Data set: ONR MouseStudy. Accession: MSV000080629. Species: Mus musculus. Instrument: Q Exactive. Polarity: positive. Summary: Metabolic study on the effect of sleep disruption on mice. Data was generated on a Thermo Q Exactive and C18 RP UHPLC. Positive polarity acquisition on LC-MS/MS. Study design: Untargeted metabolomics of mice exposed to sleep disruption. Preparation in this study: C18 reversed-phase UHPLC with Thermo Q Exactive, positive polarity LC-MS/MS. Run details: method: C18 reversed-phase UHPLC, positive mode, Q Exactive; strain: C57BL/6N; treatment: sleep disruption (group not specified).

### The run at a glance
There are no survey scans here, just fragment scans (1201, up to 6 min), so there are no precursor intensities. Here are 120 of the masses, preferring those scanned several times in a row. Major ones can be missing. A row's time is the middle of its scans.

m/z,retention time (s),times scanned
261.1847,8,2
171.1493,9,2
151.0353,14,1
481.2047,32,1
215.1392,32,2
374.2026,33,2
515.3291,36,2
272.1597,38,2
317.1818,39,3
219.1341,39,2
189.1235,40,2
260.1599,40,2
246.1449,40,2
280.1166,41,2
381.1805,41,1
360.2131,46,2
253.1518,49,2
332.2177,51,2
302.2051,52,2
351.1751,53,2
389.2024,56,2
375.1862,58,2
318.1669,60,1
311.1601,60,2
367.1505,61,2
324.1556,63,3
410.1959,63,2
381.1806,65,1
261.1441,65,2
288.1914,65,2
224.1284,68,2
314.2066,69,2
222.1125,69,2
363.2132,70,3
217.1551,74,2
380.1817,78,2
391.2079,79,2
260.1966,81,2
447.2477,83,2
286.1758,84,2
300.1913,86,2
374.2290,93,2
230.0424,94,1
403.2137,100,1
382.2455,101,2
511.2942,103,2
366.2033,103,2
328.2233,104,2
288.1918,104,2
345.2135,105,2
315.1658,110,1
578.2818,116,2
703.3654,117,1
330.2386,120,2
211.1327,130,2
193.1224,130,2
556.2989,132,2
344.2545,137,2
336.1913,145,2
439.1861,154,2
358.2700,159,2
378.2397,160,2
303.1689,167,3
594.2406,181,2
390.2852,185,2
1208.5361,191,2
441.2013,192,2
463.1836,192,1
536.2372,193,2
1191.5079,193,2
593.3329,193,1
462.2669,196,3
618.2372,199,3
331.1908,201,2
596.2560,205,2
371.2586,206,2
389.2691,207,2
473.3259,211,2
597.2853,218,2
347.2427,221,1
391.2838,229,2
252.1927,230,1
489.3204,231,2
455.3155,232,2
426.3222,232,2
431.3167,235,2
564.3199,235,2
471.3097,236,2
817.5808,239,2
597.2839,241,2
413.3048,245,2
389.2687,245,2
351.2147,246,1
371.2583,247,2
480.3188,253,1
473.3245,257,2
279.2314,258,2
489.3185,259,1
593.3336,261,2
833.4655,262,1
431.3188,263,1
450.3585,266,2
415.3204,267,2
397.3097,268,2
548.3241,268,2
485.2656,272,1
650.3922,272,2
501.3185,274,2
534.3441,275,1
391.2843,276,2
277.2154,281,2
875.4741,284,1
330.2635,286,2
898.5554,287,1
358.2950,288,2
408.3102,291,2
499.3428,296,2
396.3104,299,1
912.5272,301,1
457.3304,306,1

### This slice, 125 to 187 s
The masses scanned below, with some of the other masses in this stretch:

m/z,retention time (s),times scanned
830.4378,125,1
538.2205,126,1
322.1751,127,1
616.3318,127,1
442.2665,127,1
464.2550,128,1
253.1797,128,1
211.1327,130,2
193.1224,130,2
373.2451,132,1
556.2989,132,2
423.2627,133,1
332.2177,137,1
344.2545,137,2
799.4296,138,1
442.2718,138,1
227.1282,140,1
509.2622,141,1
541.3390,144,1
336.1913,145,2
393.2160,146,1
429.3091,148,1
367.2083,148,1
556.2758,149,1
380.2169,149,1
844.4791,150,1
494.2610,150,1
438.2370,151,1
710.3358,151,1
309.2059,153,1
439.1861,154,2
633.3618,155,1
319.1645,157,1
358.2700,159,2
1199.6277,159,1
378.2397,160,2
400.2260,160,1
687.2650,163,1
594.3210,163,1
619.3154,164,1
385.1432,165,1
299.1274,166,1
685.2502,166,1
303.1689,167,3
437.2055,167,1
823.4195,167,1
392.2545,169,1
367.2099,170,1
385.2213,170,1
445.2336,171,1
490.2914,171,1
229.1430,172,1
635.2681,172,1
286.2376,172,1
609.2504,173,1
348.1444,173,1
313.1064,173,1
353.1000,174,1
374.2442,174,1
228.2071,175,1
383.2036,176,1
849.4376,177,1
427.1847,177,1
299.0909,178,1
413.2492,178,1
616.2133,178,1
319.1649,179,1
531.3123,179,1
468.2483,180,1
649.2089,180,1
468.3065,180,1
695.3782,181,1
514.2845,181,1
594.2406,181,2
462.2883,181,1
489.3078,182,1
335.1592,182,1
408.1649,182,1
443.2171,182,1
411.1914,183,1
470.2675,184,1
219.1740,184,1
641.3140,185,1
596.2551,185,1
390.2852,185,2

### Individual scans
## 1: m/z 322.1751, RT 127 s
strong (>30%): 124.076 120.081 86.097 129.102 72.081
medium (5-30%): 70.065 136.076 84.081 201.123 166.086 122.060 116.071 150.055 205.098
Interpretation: Assigned product ions: 124.076 C7H10NO+, 120.081 C8H10N+. Ion C16H24N3O4+, likely [M+H]+ of C16H23N3O4; structure open.

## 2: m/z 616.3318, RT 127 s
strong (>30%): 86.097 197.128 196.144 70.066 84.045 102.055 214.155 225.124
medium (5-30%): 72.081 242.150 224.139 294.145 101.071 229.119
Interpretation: Ion C26H46N7O10+, likely [M+H]+ of C26H45N7O10; structure open.

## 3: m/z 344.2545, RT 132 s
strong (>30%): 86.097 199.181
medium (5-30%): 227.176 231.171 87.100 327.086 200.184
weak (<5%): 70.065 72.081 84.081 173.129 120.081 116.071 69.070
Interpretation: Ion C17H34N3O4+, likely [M+H]+ of C17H33N3O4; structure open.

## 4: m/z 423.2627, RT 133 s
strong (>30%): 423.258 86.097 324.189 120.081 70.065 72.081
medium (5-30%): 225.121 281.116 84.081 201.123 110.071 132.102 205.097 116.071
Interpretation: Low-mass fragments fit 120.081 C8H10N+, 86.097 C5H12N+, 84.081 C5H10N+, 72.081 C4H10N+, 70.065 C4H8N+. Often a marker: 120.081 (phenylalanine immonium), 86.097 (leucine or isoleucine immonium), 84.081 (lysine or pipecolate immonium); isomers are possible.

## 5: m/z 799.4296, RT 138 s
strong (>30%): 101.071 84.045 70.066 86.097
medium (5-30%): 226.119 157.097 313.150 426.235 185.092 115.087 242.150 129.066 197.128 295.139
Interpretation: Fragments: 101.071 C4H9N2O+, 86.097 C5H12N+, 84.045 C4H6NO+, 70.066 C4H8N+. Ion C34H59N10O12+, likely [M+H]+ of C34H58N10O12; structure open.

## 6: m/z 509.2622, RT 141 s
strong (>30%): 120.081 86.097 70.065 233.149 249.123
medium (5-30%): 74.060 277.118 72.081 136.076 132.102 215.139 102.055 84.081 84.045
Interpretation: Ion C24H37N4O8+, likely [M+H]+ of C24H36N4O8; structure open.

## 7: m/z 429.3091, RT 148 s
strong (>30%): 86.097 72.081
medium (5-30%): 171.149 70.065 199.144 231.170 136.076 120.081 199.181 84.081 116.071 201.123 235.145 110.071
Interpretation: Ion C21H41N4O5+, likely [M+H]+ of C21H40N4O5; structure open.

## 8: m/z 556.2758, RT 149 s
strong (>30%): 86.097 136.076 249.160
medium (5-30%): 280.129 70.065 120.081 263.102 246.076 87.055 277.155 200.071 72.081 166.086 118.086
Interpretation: Ion C28H38N5O7+, likely [M+H]+ of C28H37N5O7; structure open. Class: Polypeptides.
Candidates for C28H37N5O7 [M+H]+, with the chance of each: 12% CCC(C)C(N)C(=O)NC(Cc1ccc(O)cc1)C(=O)NC(CC(N)=O)C(=O)NC(Cc1ccccc1)C(=O)O (in silico); 88% not listed

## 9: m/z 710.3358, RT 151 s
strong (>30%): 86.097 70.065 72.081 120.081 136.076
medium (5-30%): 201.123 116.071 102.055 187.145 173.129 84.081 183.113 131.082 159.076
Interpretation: Ranked ion formulas (unconfirmed): C30H52N3O16+, score 0.10. Low-mass fragments fit 120.081 C8H10N+, 116.071 C5H10NO2+, 86.097 C5H12N+, 72.081 C4H10N+, 70.065 C4H8N+. Often a marker: 120.081 (phenylalanine immonium), 86.097 (leucine or isoleucine immonium), 70.065 (proline immonium); isomers are possible.

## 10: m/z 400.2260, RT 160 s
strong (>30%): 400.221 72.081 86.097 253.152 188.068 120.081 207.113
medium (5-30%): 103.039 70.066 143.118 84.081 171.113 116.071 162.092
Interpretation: Low-mass fragments fit 120.081 C8H10N+, 103.039 C4H7O3+, 86.097 C5H12N+, 72.081 C4H10N+, 70.066 C4H8N+. Often a marker: 120.081 (phenylalanine immonium), 86.097 (leucine or isoleucine immonium), 70.066 (proline immonium); isomers are possible.

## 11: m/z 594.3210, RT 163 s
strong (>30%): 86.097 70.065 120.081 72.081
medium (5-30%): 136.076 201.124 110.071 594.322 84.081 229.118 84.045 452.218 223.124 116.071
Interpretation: Low-mass fragments fit 136.076 C8H10NO+, 120.081 C8H10N+, 86.097 C5H12N+, 72.081 C4H10N+, 70.065 C4H8N+. Often a marker: 136.076 (tyrosine immonium), 120.081 (phenylalanine immonium), 86.097 (leucine or isoleucine immonium); isomers are possible.

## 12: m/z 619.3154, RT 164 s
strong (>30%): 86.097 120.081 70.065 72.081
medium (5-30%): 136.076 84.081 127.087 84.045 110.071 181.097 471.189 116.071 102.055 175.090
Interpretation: Low-mass fragments fit 120.081 C8H10N+, 86.097 C5H12N+, 84.081 C5H10N+, 72.081 C4H10N+, 70.065 C4H8N+. Often a marker: 120.081 (phenylalanine immonium), 86.097 (leucine or isoleucine immonium), 84.081 (lysine or pipecolate immonium); isomers are possible.

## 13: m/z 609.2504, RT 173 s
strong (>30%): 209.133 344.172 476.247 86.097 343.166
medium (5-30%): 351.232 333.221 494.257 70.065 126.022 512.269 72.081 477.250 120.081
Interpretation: Ion C26H45N2O10S2+, likely [M+NH4]+ of C26H41NO10S2; structure open. Class: Steroids and steroid derivatives.

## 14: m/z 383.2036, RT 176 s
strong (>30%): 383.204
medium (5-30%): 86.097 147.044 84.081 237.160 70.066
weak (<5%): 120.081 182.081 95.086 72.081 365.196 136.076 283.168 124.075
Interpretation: Low-mass fragments fit 120.081 C8H10N+, 95.086 C7H11+, 86.097 C5H12N+, 84.081 C5H10N+, 70.066 C4H8N+. Often a marker: 120.081 (phenylalanine immonium), 86.097 (leucine or isoleucine immonium), 84.081 (lysine or pipecolate immonium); isomers are possible.

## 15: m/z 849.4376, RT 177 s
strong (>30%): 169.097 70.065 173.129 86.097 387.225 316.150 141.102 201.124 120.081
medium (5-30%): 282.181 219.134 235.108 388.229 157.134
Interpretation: Ion formula C39H61N8O13+; adduct and structure open. Class: Polypeptides.

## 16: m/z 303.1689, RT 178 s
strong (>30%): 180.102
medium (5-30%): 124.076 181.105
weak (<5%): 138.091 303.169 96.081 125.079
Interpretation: Assigned ions: 180.102 C10H14NO2+, 124.076 C7H10NO+. Ion formula probably C17H23N2O3+.

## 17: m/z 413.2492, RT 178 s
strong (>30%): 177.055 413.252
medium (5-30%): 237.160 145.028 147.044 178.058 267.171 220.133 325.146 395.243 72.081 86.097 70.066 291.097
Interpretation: Low-mass fragments fit 86.097 C5H12N+, 72.081 C4H10N+, 70.066 C4H8N+.

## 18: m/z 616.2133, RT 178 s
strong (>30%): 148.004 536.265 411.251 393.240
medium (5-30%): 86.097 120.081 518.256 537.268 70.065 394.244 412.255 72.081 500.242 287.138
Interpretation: Low-mass fragments fit 120.081 C8H10N+, 86.097 C5H12N+, 72.081 C4H10N+, 70.065 C4H8N+. Often a marker: 120.081 (phenylalanine immonium), 86.097 (leucine or isoleucine immonium); isomers are possible.

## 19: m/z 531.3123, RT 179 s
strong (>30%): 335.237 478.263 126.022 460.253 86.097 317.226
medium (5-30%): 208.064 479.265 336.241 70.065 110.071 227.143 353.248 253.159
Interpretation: Tentatively 7-oxo-taurodeoxycholate, CC(CCC(=O)NCCS(=O)(=O)O)C1CCC2C3C(=O)CC4CC(O)CCC4(C)C3CC(O)C12C or a related isomer (C26H43NO7S, [M+NH4]+). Class: Steroids and steroid derivatives.
Candidates for C26H43NO7S [M+NH4]+, with the chance of each: 39% 7-oxo-taurodeoxycholate, CC(CCC(=O)NCCS(=O)(=O)O)C1CCC2C3C(=O)CC4CC(O)CCC4(C)C3CC(O)C12C; 61% not listed

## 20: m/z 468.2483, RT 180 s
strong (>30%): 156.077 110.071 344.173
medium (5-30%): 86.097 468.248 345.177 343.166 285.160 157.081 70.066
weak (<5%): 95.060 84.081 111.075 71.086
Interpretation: Ion formula probably C26H34N3O5+. Possibly formed in the source.

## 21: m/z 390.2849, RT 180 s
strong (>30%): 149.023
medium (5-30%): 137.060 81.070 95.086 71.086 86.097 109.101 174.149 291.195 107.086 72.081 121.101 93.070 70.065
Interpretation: Ion formula probably C20H40NO6+. A better scan would help confirm this.

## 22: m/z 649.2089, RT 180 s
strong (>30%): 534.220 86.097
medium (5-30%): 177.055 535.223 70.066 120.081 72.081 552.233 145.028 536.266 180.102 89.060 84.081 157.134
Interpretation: Low-mass fragments fit 120.081 C8H10N+, 89.060 C4H9O2+, 86.097 C5H12N+, 72.081 C4H10N+, 70.066 C4H8N+. Often a marker: 120.081 (phenylalanine immonium), 86.097 (leucine or isoleucine immonium), 70.066 (proline immonium); isomers are possible.

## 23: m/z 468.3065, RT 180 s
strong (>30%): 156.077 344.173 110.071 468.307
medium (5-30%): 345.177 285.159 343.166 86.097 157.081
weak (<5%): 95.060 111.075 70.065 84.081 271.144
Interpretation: Ion C24H42N3O6+, likely [M+H]+ of C24H41N3O6; structure open. Class: Carboxylic acids and derivatives. A better scan would help confirm this.

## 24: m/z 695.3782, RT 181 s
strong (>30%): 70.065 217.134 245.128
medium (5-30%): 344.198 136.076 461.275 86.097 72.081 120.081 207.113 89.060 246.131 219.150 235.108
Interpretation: Ion C36H51N6O8+, likely [M+H]+ of C36H50N6O8; structure open. Class: Polypeptides.
Candidates for C36H50N6O8 [M+H]+, with the chance of each: 23% CC(NC(=O)C(N)Cc1ccc(O)cc1)C(=O)N1CCCC1C(=O)NC(Cc1ccccc1)C(=O)NC(C(=O)NC(C(=O)O)C(C)C)C(C)C (in silico); 77% not listed

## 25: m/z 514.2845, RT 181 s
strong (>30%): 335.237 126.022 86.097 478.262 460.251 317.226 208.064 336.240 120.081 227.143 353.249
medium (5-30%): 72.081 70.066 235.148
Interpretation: Comes out with scan 19, and together they fit one molecule, C26H43NO7S, as [M+NH4]+ there and [M+H]+ here. Assigned product ions: 478.262 C26H40NO5S+, 460.251 C26H38NO4S+, 335.237 C24H31O+, 317.226 C24H29+, 126.022 C2H8NO3S+, 86.097 C5H12N+. Tentatively 7-oxo-taurodeoxycholate, CC(CCC(=O)NCCS(=O)(=O)O)C1CCC2C3C(=O)CC4CC(O)CCC4(C)C3CC(O)C12C (C26H43NO7S, [M+H]+). Class: Steroids and steroid derivatives.
Candidates for C26H43NO7S [M+H]+, with the chance of each: 53% 7-oxo-taurodeoxycholate, CC(CCC(=O)NCCS(=O)(=O)O)C1CCC2C3C(=O)CC4CC(O)CCC4(C)C3CC(O)C12C; 47% not listed

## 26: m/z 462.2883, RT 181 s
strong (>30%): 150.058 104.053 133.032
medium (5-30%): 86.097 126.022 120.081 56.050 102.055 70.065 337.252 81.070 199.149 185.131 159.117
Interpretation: Ion formula probably C23H44NO6S+. A better scan would help confirm this.

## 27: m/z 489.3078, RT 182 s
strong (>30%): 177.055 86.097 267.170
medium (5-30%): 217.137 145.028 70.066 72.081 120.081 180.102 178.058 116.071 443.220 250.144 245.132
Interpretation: Ion C26H41N4O5+, likely [M+H]+ of C26H40N4O5; structure open. A better scan would help confirm this.

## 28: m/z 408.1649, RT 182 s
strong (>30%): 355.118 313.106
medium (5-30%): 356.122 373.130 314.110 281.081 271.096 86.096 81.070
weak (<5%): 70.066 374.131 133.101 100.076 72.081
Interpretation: Ion C20H26NO8+, likely [M+NH4]+ of C20H22O8; structure open.
Candidates for C20H22O8 [M+NH4]+, with the chance of each: 43% COc1cc(CCC(=O)O)cc(-c2cc(CCC(=O)O)cc(OC)c2O)c1O; 5% COc1ccc(-c2c(C(=O)O)cc(OC)c(OC)c2OC)c(CCC(=O)O)c1; 52% not listed

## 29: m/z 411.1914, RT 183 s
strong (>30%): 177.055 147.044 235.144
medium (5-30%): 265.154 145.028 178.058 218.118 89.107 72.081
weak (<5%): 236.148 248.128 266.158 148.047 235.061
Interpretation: Peaks explained: 265.154 C14H21N2O3+, 235.144 C13H19N2O2+, 177.055 C10H9O3+, 147.044 C9H7O2+. Likely COc1cc(C=CC(=O)NCCCCNC(=O)C=Cc2ccc(O)cc2)ccc1O (C23H26N2O5, [M+H]+). Class: Cinnamic acids and derivatives.
Candidates for C23H26N2O5 [M+H]+, with the chance of each: 71% COc1cc(C=CC(=O)NCCCCNC(=O)C=Cc2ccc(O)cc2)ccc1O; 4% Coumaroyl feruloylputrescine, COc1cc(C=CC(=O)N(CCCCN)C(=O)C=Cc2ccc(O)cc2)ccc1O; 25% not listed

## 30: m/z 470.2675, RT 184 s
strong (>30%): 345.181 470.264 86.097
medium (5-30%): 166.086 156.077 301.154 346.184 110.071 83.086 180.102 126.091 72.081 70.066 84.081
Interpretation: Low-mass fragments fit 86.097 C5H12N+, 84.081 C5H10N+, 83.086 C6H11+, 72.081 C4H10N+, 70.066 C4H8N+. Often a marker: 86.097 (leucine or isoleucine immonium); isomers are possible.

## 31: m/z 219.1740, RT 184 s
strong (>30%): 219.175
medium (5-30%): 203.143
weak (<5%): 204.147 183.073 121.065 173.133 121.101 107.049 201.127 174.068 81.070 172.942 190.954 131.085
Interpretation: Assigned ions: 203.143 C14H19O+, 121.065 C8H9O+. Ion formula probably C15H23O+.
Candidates for C15H22O [M+H]+, with the chance of each: 38% 3,5-Di-tert-butylbenzaldehyde, CC(C)(C)c1cc(C=O)cc(C(C)(C)C)c1; 62% not listed

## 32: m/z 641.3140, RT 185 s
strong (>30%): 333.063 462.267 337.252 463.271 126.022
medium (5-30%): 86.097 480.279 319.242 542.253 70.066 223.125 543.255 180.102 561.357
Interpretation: Mass differences fit SO3 to 561.357. Low-mass fragments fit 86.097 C5H12N+, 70.066 C4H8N+. Often a marker: 86.097 (leucine or isoleucine immonium), 70.066 (proline immonium); isomers are possible.

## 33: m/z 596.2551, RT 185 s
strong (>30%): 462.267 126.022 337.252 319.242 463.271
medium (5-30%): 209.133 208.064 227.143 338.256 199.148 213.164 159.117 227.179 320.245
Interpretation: Tentatively 3-Sulfocholyltaurine, CC(CCC(=O)NCCS(=O)(=O)O)C1CCC2C3C(O)CC4CC(OS(=O)(=O)O)CCC4(C)C3CC(O)C12C or a related isomer (C26H45NO10S2, [M+H]+). Class: Steroids and steroid derivatives.
Candidates for C26H45NO10S2 [M+H]+, with the chance of each: 40% 3-Sulfocholyltaurine, CC(CCC(=O)NCCS(=O)(=O)O)C1CCC2C3C(O)CC4CC(OS(=O)(=O)O)CCC4(C)C3CC(O)C12C; 13% CC(CCC(=O)NCCS(=O)(=O)O)C1CCC2C3C(OS(=O)(=O)O)CC4CC(O)CCC4(C)C3CC(O)C12C; 6% CC(CCC(=O)NCCS(=O)(=O)O)C1CCC2C3C(OS(=O)(=O)O)C(O)C4CC(O)CCC4(C)C3CCC12C; 41% not listed

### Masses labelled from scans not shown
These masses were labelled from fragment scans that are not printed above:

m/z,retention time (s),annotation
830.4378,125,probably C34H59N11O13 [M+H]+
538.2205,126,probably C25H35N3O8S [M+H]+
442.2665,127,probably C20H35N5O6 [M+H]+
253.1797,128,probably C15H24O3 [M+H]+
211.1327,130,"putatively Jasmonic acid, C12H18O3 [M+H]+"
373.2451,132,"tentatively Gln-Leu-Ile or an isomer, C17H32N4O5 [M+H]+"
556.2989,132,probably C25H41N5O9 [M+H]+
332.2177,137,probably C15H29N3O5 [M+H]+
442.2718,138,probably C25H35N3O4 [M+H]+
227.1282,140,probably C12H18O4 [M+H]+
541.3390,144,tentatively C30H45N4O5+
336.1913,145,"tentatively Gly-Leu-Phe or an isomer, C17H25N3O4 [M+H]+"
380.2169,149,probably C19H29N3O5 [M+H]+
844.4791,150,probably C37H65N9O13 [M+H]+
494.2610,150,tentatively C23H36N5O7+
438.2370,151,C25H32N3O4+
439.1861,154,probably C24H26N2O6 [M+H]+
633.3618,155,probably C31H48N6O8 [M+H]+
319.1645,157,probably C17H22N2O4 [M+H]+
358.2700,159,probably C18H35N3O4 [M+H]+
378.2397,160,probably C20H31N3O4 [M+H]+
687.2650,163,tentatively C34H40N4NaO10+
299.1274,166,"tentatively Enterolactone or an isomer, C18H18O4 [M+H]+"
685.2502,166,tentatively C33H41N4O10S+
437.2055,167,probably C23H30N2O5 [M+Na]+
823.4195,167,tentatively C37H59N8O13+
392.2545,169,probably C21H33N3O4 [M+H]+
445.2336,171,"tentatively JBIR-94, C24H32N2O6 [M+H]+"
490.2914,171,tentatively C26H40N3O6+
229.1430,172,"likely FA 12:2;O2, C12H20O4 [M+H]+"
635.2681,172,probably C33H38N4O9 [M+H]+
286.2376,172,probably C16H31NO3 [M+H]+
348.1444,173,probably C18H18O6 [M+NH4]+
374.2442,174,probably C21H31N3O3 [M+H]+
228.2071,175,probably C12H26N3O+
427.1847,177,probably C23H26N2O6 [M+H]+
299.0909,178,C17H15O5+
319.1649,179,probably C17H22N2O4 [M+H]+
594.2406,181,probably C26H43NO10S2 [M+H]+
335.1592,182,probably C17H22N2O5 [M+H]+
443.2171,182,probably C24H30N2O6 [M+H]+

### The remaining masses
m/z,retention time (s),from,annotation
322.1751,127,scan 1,probably C16H23N3O4 [M+H]+
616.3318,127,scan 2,probably C26H45N7O10 [M+H]+
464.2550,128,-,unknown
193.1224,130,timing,probably [M+H-H2O]+ of the molecule that gives 211.1327 (putatively Jasmonic acid)
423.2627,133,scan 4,unknown
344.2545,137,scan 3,probably C17H33N3O4 [M+H]+
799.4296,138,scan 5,probably C34H58N10O12 [M+H]+
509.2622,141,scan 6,probably C24H36N4O8 [M+H]+
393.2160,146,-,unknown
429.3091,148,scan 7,probably C21H40N4O5 [M+H]+
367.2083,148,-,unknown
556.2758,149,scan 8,probably C28H37N5O7 [M+H]+
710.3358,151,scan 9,unknown
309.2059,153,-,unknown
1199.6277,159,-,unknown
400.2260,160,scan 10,unknown
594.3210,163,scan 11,unknown
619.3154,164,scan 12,unknown
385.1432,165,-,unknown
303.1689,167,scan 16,tentatively C17H23N2O3+
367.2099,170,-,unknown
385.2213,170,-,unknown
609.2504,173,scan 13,probably C26H41NO10S2 [M+NH4]+
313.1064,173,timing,probably [M+H-H2O]+ of the molecule that gives 348.1444 (C18H18O6)
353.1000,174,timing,probably [M+Na]+ of the molecule that gives 348.1444 (C18H18O6)
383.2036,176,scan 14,unknown
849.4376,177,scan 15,C39H61N8O13+
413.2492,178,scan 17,unknown
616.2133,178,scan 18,unknown
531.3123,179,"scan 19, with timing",probably [M+NH4]+ of the molecule that gives 514.2845 (tentatively 7-oxo-taurodeoxycholate)
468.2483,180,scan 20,tentatively C26H34N3O5+
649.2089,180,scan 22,unknown
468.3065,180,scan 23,probably C24H41N3O6 [M+H]+
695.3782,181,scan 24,probably C36H50N6O8 [M+H]+
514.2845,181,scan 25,"tentatively 7-oxo-taurodeoxycholate, C26H43NO7S [M+H]+"
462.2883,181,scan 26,tentatively C23H44NO6S+
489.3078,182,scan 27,probably C26H40N4O5 [M+H]+
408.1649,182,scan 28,probably C20H22O8 [M+NH4]+
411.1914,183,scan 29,"likely COc1cc(C=CC(=O)NCCCCNC(=O)C=Cc2ccc(O)cc2)ccc1O, C23H26N2O5 [M+H]+"
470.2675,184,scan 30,unknown
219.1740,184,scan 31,tentatively C15H23O+
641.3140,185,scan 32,unknown
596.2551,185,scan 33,"tentatively 3-Sulfocholyltaurine or an isomer, C26H45NO10S2 [M+H]+"
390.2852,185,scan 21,tentatively C20H40NO6+

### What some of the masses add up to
- At 130 s, 2 masses probably come from one molecule, putatively Jasmonic acid (C12H18O3): 211.1327 [M+H]+ and 193.1224 [M+H-H2O]+.
- At 173 s, 3 masses probably come from one molecule, C18H18O6: 348.1444 [M+NH4]+, 353.1000 [M+Na]+ and 313.1064 [M+H-H2O]+.
- At 181 s, 2 masses probably come from one molecule, tentatively 7-oxo-taurodeoxycholate (C26H43NO7S): 514.2845 [M+H]+ and 531.3123 [M+NH4]+.